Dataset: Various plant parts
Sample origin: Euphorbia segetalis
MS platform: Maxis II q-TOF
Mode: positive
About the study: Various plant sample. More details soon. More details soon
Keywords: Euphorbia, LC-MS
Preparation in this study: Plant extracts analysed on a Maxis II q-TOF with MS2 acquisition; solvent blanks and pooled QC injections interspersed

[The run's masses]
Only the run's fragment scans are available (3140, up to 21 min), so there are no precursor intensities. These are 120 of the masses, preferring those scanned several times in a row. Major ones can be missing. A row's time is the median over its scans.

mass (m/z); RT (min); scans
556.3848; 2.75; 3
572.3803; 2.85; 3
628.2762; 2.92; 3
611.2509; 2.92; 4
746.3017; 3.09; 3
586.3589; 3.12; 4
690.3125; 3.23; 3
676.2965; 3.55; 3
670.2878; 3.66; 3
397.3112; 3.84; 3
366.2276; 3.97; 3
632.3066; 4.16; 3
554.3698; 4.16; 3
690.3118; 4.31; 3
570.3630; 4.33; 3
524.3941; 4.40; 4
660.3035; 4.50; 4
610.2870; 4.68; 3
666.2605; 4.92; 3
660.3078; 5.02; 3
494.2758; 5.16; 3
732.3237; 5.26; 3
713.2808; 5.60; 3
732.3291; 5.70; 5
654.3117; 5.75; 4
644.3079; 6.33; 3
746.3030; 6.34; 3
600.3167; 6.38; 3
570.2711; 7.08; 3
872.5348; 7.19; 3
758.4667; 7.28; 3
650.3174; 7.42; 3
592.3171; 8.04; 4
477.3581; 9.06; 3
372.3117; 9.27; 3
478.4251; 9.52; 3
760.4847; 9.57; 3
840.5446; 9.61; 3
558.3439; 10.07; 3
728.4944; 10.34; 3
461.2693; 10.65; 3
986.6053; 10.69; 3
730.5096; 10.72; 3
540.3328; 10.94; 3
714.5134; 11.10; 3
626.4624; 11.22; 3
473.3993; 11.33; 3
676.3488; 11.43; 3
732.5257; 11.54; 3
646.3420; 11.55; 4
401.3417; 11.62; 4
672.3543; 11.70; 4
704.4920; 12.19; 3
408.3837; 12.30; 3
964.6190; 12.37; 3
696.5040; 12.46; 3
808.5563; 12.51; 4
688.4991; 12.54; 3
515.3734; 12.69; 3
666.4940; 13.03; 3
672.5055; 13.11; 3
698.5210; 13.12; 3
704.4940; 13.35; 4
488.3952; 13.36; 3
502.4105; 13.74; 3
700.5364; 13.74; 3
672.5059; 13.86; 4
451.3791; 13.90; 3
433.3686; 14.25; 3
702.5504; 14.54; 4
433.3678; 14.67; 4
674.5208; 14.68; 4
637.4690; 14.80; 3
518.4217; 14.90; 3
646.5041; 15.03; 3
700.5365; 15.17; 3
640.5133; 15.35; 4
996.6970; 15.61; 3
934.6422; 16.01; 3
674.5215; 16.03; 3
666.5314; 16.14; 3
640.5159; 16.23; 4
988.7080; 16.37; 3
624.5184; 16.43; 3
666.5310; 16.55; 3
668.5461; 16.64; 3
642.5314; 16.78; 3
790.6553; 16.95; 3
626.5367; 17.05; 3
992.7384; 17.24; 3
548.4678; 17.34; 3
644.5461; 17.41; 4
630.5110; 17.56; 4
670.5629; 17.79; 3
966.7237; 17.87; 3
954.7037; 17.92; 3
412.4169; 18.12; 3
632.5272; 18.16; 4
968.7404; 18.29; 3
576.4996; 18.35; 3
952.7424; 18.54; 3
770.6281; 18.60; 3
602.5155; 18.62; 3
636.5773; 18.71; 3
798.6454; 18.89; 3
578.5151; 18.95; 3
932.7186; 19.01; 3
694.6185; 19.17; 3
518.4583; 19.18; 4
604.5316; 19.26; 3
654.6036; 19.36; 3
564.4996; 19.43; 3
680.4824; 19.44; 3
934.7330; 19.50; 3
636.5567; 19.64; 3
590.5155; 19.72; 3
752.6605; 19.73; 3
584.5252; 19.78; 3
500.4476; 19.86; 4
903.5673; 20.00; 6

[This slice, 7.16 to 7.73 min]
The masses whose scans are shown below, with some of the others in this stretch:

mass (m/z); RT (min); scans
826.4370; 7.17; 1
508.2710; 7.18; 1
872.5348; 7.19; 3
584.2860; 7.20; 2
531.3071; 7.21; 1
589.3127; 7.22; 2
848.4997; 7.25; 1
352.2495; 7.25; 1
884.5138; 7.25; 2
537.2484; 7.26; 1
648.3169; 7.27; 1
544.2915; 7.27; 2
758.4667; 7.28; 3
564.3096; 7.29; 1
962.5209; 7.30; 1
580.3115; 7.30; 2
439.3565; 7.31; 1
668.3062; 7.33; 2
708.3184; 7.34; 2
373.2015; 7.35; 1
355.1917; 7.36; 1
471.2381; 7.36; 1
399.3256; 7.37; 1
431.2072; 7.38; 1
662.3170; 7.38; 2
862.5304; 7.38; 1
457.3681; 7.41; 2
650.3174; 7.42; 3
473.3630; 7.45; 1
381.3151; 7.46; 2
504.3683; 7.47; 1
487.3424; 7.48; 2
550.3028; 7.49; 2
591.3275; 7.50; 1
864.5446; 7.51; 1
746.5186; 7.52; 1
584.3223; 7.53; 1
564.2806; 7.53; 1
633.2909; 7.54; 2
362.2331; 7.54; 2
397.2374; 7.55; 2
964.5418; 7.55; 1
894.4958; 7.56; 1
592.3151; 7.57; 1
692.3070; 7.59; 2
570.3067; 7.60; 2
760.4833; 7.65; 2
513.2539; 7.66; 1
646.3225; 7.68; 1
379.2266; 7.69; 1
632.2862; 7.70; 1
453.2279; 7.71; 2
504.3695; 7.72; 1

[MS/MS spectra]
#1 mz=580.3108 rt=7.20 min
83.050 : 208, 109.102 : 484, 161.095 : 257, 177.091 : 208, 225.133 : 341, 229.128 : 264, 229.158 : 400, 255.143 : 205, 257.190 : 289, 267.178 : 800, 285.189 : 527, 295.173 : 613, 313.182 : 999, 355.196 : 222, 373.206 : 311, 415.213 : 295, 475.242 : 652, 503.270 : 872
The ion is C30H46NO10+.
Assigned peaks: 503.270 = C24H41NO10+• | 475.242 = C22H37NO10+• | 415.213 = C27H29NO3+• | 373.206 = C15H33O10+ | 355.196 = C15H31O9+ | 313.182 = C23H23N+• | 295.173 = C13H27O7+ | 257.190 = C18H25O+ | 255.143 = C10H23O7+ | 229.158 = C16H21O+ | 225.133 = C9H21O6+ | 177.091 = C11H13O2+ | 161.095 = C11H13O+ | 83.050 = C5H7O+

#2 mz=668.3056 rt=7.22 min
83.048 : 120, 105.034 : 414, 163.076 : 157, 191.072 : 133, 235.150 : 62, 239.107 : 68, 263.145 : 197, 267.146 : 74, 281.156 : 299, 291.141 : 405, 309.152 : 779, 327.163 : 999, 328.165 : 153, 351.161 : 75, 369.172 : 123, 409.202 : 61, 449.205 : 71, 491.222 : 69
Ion C36H46NO11+, likely [M+NH4]+ of C36H42O11; structure open.
Assigned peaks: 491.222 = C33H31O4+ | 369.172 = C25H23NO2+• | 327.163 = C13H27O9+ | 309.152 = C13H25O8+ | 239.107 = C16H15O2+ | 191.072 = C14H9N+• | 105.034 = C7H5O+

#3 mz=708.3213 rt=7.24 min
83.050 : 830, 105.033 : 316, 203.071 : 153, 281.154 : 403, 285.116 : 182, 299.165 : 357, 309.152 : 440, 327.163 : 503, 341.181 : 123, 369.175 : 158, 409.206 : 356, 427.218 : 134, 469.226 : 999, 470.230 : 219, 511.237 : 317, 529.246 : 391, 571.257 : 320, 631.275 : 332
Formula: undetermined. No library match.

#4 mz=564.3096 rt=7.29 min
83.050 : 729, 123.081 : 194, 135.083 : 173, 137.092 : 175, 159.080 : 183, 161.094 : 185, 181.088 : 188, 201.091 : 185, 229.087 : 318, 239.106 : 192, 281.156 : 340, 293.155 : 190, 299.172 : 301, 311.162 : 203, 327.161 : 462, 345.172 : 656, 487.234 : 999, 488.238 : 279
Fragments with one fitting formula: 123.081 C8H11O+. Formula: undetermined. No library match.

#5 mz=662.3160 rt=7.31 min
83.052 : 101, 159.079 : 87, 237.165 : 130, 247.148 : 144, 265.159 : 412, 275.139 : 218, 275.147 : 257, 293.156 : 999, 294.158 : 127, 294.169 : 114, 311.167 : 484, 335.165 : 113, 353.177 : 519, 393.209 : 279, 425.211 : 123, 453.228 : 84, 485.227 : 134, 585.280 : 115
Best ion formula, uncertain: C34H48NO12+. A better scan would help confirm this.

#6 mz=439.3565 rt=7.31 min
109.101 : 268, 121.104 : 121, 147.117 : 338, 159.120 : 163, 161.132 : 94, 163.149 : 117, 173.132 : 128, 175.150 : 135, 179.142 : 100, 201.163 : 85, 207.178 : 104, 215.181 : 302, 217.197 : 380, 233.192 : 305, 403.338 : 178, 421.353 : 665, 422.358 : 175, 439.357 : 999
The ion is C30H47O2+. A better scan would help confirm this.

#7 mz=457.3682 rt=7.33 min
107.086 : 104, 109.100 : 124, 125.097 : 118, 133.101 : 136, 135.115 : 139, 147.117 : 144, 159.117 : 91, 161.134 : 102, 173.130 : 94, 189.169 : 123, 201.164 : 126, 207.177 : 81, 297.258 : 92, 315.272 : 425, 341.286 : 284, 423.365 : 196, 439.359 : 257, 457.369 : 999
The ion is C30H49O3+.

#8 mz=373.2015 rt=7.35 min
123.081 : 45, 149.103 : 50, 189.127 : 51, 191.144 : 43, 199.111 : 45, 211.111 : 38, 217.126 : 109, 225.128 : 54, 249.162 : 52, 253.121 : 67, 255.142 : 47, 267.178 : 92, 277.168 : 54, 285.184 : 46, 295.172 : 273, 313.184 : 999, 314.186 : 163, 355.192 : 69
The ion is C22H29O5+. A better scan would help confirm this. Some main peaks are unassigned, so the spectrum may be mixed.

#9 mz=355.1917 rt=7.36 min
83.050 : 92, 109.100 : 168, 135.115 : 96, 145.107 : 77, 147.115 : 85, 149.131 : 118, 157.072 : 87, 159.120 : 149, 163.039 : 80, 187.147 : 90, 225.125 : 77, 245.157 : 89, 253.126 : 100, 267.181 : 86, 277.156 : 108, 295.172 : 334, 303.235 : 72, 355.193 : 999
Formula: undetermined. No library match.

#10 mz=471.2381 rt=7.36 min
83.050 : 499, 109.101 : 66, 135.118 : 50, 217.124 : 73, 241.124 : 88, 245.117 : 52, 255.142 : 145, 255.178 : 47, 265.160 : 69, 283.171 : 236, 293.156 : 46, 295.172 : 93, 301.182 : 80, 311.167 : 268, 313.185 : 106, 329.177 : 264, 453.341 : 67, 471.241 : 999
Fragments with one fitting formula: 109.101 C8H13+. Formula: undetermined. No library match.

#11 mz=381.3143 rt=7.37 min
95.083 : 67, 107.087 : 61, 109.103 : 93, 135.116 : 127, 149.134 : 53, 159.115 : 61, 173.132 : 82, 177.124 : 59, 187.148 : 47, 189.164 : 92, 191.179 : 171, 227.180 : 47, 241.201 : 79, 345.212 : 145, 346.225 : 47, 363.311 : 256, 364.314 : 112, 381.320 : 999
Fragments with one fitting formula: 173.132 C13H17+, 135.116 C10H15+. Formula: undetermined. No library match.

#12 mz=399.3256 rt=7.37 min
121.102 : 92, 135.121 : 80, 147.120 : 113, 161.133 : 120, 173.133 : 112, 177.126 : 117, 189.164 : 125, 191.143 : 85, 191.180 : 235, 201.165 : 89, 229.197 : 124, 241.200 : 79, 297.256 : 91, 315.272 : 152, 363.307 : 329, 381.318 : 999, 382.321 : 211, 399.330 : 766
Fragments with one fitting formula: 173.133 C13H17+. Formula: undetermined. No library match.

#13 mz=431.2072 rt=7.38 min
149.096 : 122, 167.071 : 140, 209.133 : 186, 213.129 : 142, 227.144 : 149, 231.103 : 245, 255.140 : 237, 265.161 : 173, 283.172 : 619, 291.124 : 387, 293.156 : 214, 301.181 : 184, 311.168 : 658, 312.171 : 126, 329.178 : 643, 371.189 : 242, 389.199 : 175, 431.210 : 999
Fragments with one fitting formula: 149.096 C10H13O+. Formula: undetermined. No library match.

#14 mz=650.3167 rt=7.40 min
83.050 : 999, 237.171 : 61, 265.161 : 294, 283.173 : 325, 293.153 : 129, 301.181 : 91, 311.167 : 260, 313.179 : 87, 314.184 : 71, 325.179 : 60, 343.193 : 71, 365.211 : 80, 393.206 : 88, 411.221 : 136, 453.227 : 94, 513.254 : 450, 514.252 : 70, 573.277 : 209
The ion is C33H48NO12+.
Assigned peaks: 573.277 = C27H43NO12+• | 513.254 = C25H39NO10+• | 453.227 = C27H33O6+ | 411.221 = C18H35O10+ | 393.206 = C25H29O4+ | 365.211 = C24H29O3+ | 325.179 = C21H25O3+ | 313.179 = C20H25O3+ | 311.167 = C23H21N+• | 293.153 = C20H21O2+ | 83.050 = C5H7O+

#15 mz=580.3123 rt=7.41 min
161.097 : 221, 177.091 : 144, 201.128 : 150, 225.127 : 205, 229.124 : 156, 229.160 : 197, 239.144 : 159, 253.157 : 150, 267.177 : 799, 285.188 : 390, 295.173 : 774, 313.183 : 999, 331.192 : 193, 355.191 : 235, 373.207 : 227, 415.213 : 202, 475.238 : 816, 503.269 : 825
The ion is C30H46NO10+.
Assigned peaks: 503.269 = C24H41NO10+• | 415.213 = C27H29NO3+• | 373.207 = C15H33O10+ | 313.183 = C23H23N+• | 295.173 = C13H27O7+ | 253.157 = C18H21O+ | 239.144 = C17H19O+ | 225.127 = C16H17O+ | 177.091 = C11H13O2+ | 161.097 = C11H13O+

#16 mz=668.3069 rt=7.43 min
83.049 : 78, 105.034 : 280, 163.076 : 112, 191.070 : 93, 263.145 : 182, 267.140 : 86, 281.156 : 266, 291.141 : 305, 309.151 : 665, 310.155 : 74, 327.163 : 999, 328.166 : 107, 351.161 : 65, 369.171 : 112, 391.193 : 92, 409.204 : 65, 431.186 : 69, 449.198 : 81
The ion is C36H46NO11+.
Assigned peaks: 369.171 = C25H23NO2+• | 327.163 = C23H21NO+• | 309.151 = C23H19N+• | 191.070 = C11H11O3+ | 163.076 = C10H11O2+ | 83.049 = C5H7O+

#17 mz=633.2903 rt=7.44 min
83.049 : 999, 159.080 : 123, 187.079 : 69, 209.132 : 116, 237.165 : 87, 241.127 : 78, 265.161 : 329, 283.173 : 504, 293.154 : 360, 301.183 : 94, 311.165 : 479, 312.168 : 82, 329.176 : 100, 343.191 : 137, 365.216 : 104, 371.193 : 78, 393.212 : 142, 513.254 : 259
The ion is C33H45O12+. Another ion of the same compound would help confirm this.
Assigned peaks: 393.212 = C18H33O9+ | 365.216 = C17H33O8+ | 343.191 = C21H27O4+ | 293.154 = C20H21O2+ | 283.173 = C12H27O7+ | 241.127 = C9H21O7+ | 209.132 = C16H17+ | 159.080 = C11H11O+ | 83.049 = C5H7O+

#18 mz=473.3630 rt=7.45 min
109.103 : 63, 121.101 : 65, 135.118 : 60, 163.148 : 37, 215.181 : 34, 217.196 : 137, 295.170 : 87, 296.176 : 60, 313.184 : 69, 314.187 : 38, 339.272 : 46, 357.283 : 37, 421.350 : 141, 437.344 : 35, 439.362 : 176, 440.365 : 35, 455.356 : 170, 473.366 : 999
Fragments with one fitting formula: 163.148 C12H19+. Formula: undetermined. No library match.

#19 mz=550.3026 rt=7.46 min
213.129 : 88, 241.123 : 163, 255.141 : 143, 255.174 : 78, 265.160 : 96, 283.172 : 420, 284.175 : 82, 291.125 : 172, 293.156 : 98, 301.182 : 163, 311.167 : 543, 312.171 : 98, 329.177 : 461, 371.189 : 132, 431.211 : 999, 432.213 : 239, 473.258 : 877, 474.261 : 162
Formula: undetermined. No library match.

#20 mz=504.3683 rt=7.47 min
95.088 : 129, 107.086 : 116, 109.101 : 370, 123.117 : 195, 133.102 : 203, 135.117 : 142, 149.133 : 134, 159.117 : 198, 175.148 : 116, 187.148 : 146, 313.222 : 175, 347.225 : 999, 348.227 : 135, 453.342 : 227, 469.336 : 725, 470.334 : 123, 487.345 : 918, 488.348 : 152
The ion is C30H50NO5+. Another ion of the same compound would help confirm this.

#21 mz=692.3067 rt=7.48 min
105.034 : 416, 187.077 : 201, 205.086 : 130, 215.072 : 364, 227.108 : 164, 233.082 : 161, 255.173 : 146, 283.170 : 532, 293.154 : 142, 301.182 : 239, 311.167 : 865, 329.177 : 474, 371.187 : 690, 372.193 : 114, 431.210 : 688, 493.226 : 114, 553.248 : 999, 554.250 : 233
The ion is C38H46NO11+.
Assigned peaks: 553.248 = C27H39NO11+• | 371.187 = C25H25NO2+• | 329.177 = C23H23NO+• | 311.167 = C23H21N+• | 301.182 = C22H23N+• | 293.154 = C20H21O2+ | 255.173 = C18H23O+ | 215.072 = C16H9N+• | 205.086 = C12H13O3+ | 105.034 = C7H5O+

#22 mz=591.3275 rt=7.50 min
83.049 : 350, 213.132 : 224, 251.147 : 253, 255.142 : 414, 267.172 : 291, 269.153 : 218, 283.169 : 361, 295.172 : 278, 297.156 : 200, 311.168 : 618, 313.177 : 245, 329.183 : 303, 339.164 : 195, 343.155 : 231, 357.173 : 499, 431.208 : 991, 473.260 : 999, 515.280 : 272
Best ion formula, uncertain: C31H47N2O9+. Another ion of the same compound would help confirm this.
Assigned peaks: 473.260 = C23H39NO9+• | 343.155 = C20H23O5+ | 339.164 = C14H27O9+ | 329.183 = C16H27NO6+• | 311.168 = C13H27O8+ | 297.156 = C15H23NO5+• | 283.169 = C19H23O2+ | 269.153 = C18H21O2+ | 83.049 = C5H7O+

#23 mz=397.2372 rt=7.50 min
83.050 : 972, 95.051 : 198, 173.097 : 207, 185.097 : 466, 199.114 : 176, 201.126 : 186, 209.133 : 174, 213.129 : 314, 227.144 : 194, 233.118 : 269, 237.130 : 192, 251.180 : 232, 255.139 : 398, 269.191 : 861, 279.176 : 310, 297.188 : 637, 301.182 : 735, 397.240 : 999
Fragments with one fitting formula: 83.050 C5H7O+. Formula: undetermined. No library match.

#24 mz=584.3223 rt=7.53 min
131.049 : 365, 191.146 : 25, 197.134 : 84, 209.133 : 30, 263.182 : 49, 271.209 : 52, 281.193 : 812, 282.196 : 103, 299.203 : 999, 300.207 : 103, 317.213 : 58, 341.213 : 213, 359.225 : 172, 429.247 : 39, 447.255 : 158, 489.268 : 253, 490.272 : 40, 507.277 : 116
Tentative formulas, best first: C28H51NNaO8S+ 0.16. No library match.

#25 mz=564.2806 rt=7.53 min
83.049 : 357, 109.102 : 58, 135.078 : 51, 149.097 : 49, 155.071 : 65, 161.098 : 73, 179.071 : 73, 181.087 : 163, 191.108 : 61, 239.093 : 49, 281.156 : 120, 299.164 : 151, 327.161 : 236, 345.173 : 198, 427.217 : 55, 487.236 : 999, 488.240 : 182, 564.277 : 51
Fragments with one fitting formula: 109.102 C8H13+, 83.049 C5H7O+. Formula: undetermined. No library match.

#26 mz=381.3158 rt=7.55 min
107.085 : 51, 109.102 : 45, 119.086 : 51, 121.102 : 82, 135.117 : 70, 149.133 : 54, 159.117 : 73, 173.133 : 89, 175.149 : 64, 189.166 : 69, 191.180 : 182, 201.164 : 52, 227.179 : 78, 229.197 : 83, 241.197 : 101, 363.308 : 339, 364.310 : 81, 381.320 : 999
Fragments with one fitting formula: 173.133 C13H17+, 159.117 C12H15+, 135.117 C10H15+, 119.086 C9H11+, 107.085 C8H11+. Formula: undetermined. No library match.

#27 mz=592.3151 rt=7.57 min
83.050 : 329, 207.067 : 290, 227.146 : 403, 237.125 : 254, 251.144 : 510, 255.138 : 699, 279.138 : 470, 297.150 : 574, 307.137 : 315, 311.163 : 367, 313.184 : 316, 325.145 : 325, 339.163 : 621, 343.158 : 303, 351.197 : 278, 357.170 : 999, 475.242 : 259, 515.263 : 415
Best ion formula, uncertain: C31H46NO10+. A better scan would help confirm this.
Assigned peaks: 515.263 = C29H39O8+ (C2H7NO2 lost) | 357.170 = C21H25O5+ | 343.158 = C13H27O10+ | 339.163 = C14H27O9+ | 325.145 = C23H19NO+• | 313.184 = C13H29O8+ | 311.163 = C20H23O3+ | 307.137 = C13H23O8+ | 297.150 = C22H19N+• | 279.138 = C19H19O2+ | 255.138 = C17H19O2+ | 207.067 = C14H9NO+•

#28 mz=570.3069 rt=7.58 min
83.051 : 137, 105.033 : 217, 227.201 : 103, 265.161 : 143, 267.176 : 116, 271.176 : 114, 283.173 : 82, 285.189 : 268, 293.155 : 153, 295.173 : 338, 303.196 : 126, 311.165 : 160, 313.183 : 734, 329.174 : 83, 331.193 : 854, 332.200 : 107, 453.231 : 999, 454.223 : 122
The ion is C32H44NO8+.
Assigned peaks: 454.223 = C26H32NO6+ | 332.200 = C23H26NO+ | 331.193 = C23H25NO+• | 329.174 = C20H25O4+ | 313.183 = C23H23N+• | 311.165 = C23H21N+• | 303.196 = C19H27O3+ | 283.173 = C12H27O7+ | 227.201 = C14H27O2+ | 105.033 = C7H5O+

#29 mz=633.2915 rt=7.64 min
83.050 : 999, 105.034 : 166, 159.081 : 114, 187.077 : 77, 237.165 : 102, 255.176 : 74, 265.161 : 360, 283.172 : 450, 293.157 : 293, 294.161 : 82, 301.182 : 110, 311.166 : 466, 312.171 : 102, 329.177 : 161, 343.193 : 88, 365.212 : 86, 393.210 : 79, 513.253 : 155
Best ion formula, uncertain: C36H42NO9+. What was isolated is the M+1 isotope of that ion.

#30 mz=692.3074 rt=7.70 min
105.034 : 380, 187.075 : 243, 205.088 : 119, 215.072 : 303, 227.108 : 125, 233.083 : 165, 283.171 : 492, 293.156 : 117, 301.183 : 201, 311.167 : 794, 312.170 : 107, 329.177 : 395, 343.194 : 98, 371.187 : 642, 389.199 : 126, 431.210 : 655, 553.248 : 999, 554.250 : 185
The ion is C38H46NO11+.
Assigned peaks: 553.248 = C27H39NO11+• | 431.210 = C27H29NO4+• | 389.199 = C15H33O11+ | 371.187 = C25H25NO2+• | 343.194 = C14H31O9+ | 329.177 = C23H23NO+• | 311.167 = C23H21N+• | 233.083 = C16H11NO+• | 215.072 = C16H9N+• | 205.088 = C15H11N+• | 187.075 = C12H11O2+ | 105.034 = C7H5O+

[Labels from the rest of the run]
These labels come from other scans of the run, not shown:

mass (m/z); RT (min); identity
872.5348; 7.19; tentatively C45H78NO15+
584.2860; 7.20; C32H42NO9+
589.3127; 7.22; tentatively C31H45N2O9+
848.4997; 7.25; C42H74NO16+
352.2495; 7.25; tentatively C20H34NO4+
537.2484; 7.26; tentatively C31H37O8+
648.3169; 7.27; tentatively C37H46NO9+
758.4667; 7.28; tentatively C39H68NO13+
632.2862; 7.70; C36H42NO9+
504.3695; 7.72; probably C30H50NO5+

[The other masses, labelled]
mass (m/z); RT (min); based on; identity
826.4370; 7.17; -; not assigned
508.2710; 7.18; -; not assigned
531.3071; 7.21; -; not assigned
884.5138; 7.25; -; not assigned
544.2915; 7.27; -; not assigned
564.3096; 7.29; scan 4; not assigned
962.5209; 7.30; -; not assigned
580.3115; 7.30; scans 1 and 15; C30H46NO10+
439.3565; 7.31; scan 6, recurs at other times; probably C30H47O2+ (perhaps background, or a peak's tail)
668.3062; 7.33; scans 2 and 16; probably C36H42O11 [M+NH4]+
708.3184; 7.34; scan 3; not assigned
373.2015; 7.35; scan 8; probably C22H29O5+ (the spectrum may be mixed)
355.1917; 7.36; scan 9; not assigned
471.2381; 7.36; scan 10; not assigned
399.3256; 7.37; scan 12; not assigned
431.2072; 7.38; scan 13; not assigned
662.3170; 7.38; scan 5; tentatively C34H48NO12+
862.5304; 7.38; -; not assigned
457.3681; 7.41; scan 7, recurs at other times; probably C30H49O3+ (perhaps background, or a peak's tail)
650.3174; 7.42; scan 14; C33H48NO12+
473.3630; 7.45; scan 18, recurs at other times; not assigned (perhaps background, or a peak's tail)
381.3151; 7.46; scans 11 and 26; not assigned
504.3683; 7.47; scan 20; probably C30H50NO5+
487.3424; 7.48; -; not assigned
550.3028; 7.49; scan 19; not assigned
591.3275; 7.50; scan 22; tentatively C31H47N2O9+
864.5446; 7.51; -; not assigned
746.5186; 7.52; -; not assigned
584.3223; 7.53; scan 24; not assigned
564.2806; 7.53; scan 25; not assigned
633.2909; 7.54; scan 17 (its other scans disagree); probably C33H45O12+
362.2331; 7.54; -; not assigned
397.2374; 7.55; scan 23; not assigned
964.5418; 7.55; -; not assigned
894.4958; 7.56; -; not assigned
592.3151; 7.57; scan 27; tentatively C31H46NO10+
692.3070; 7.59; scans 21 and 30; C38H46NO11+
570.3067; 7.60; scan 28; C32H44NO8+
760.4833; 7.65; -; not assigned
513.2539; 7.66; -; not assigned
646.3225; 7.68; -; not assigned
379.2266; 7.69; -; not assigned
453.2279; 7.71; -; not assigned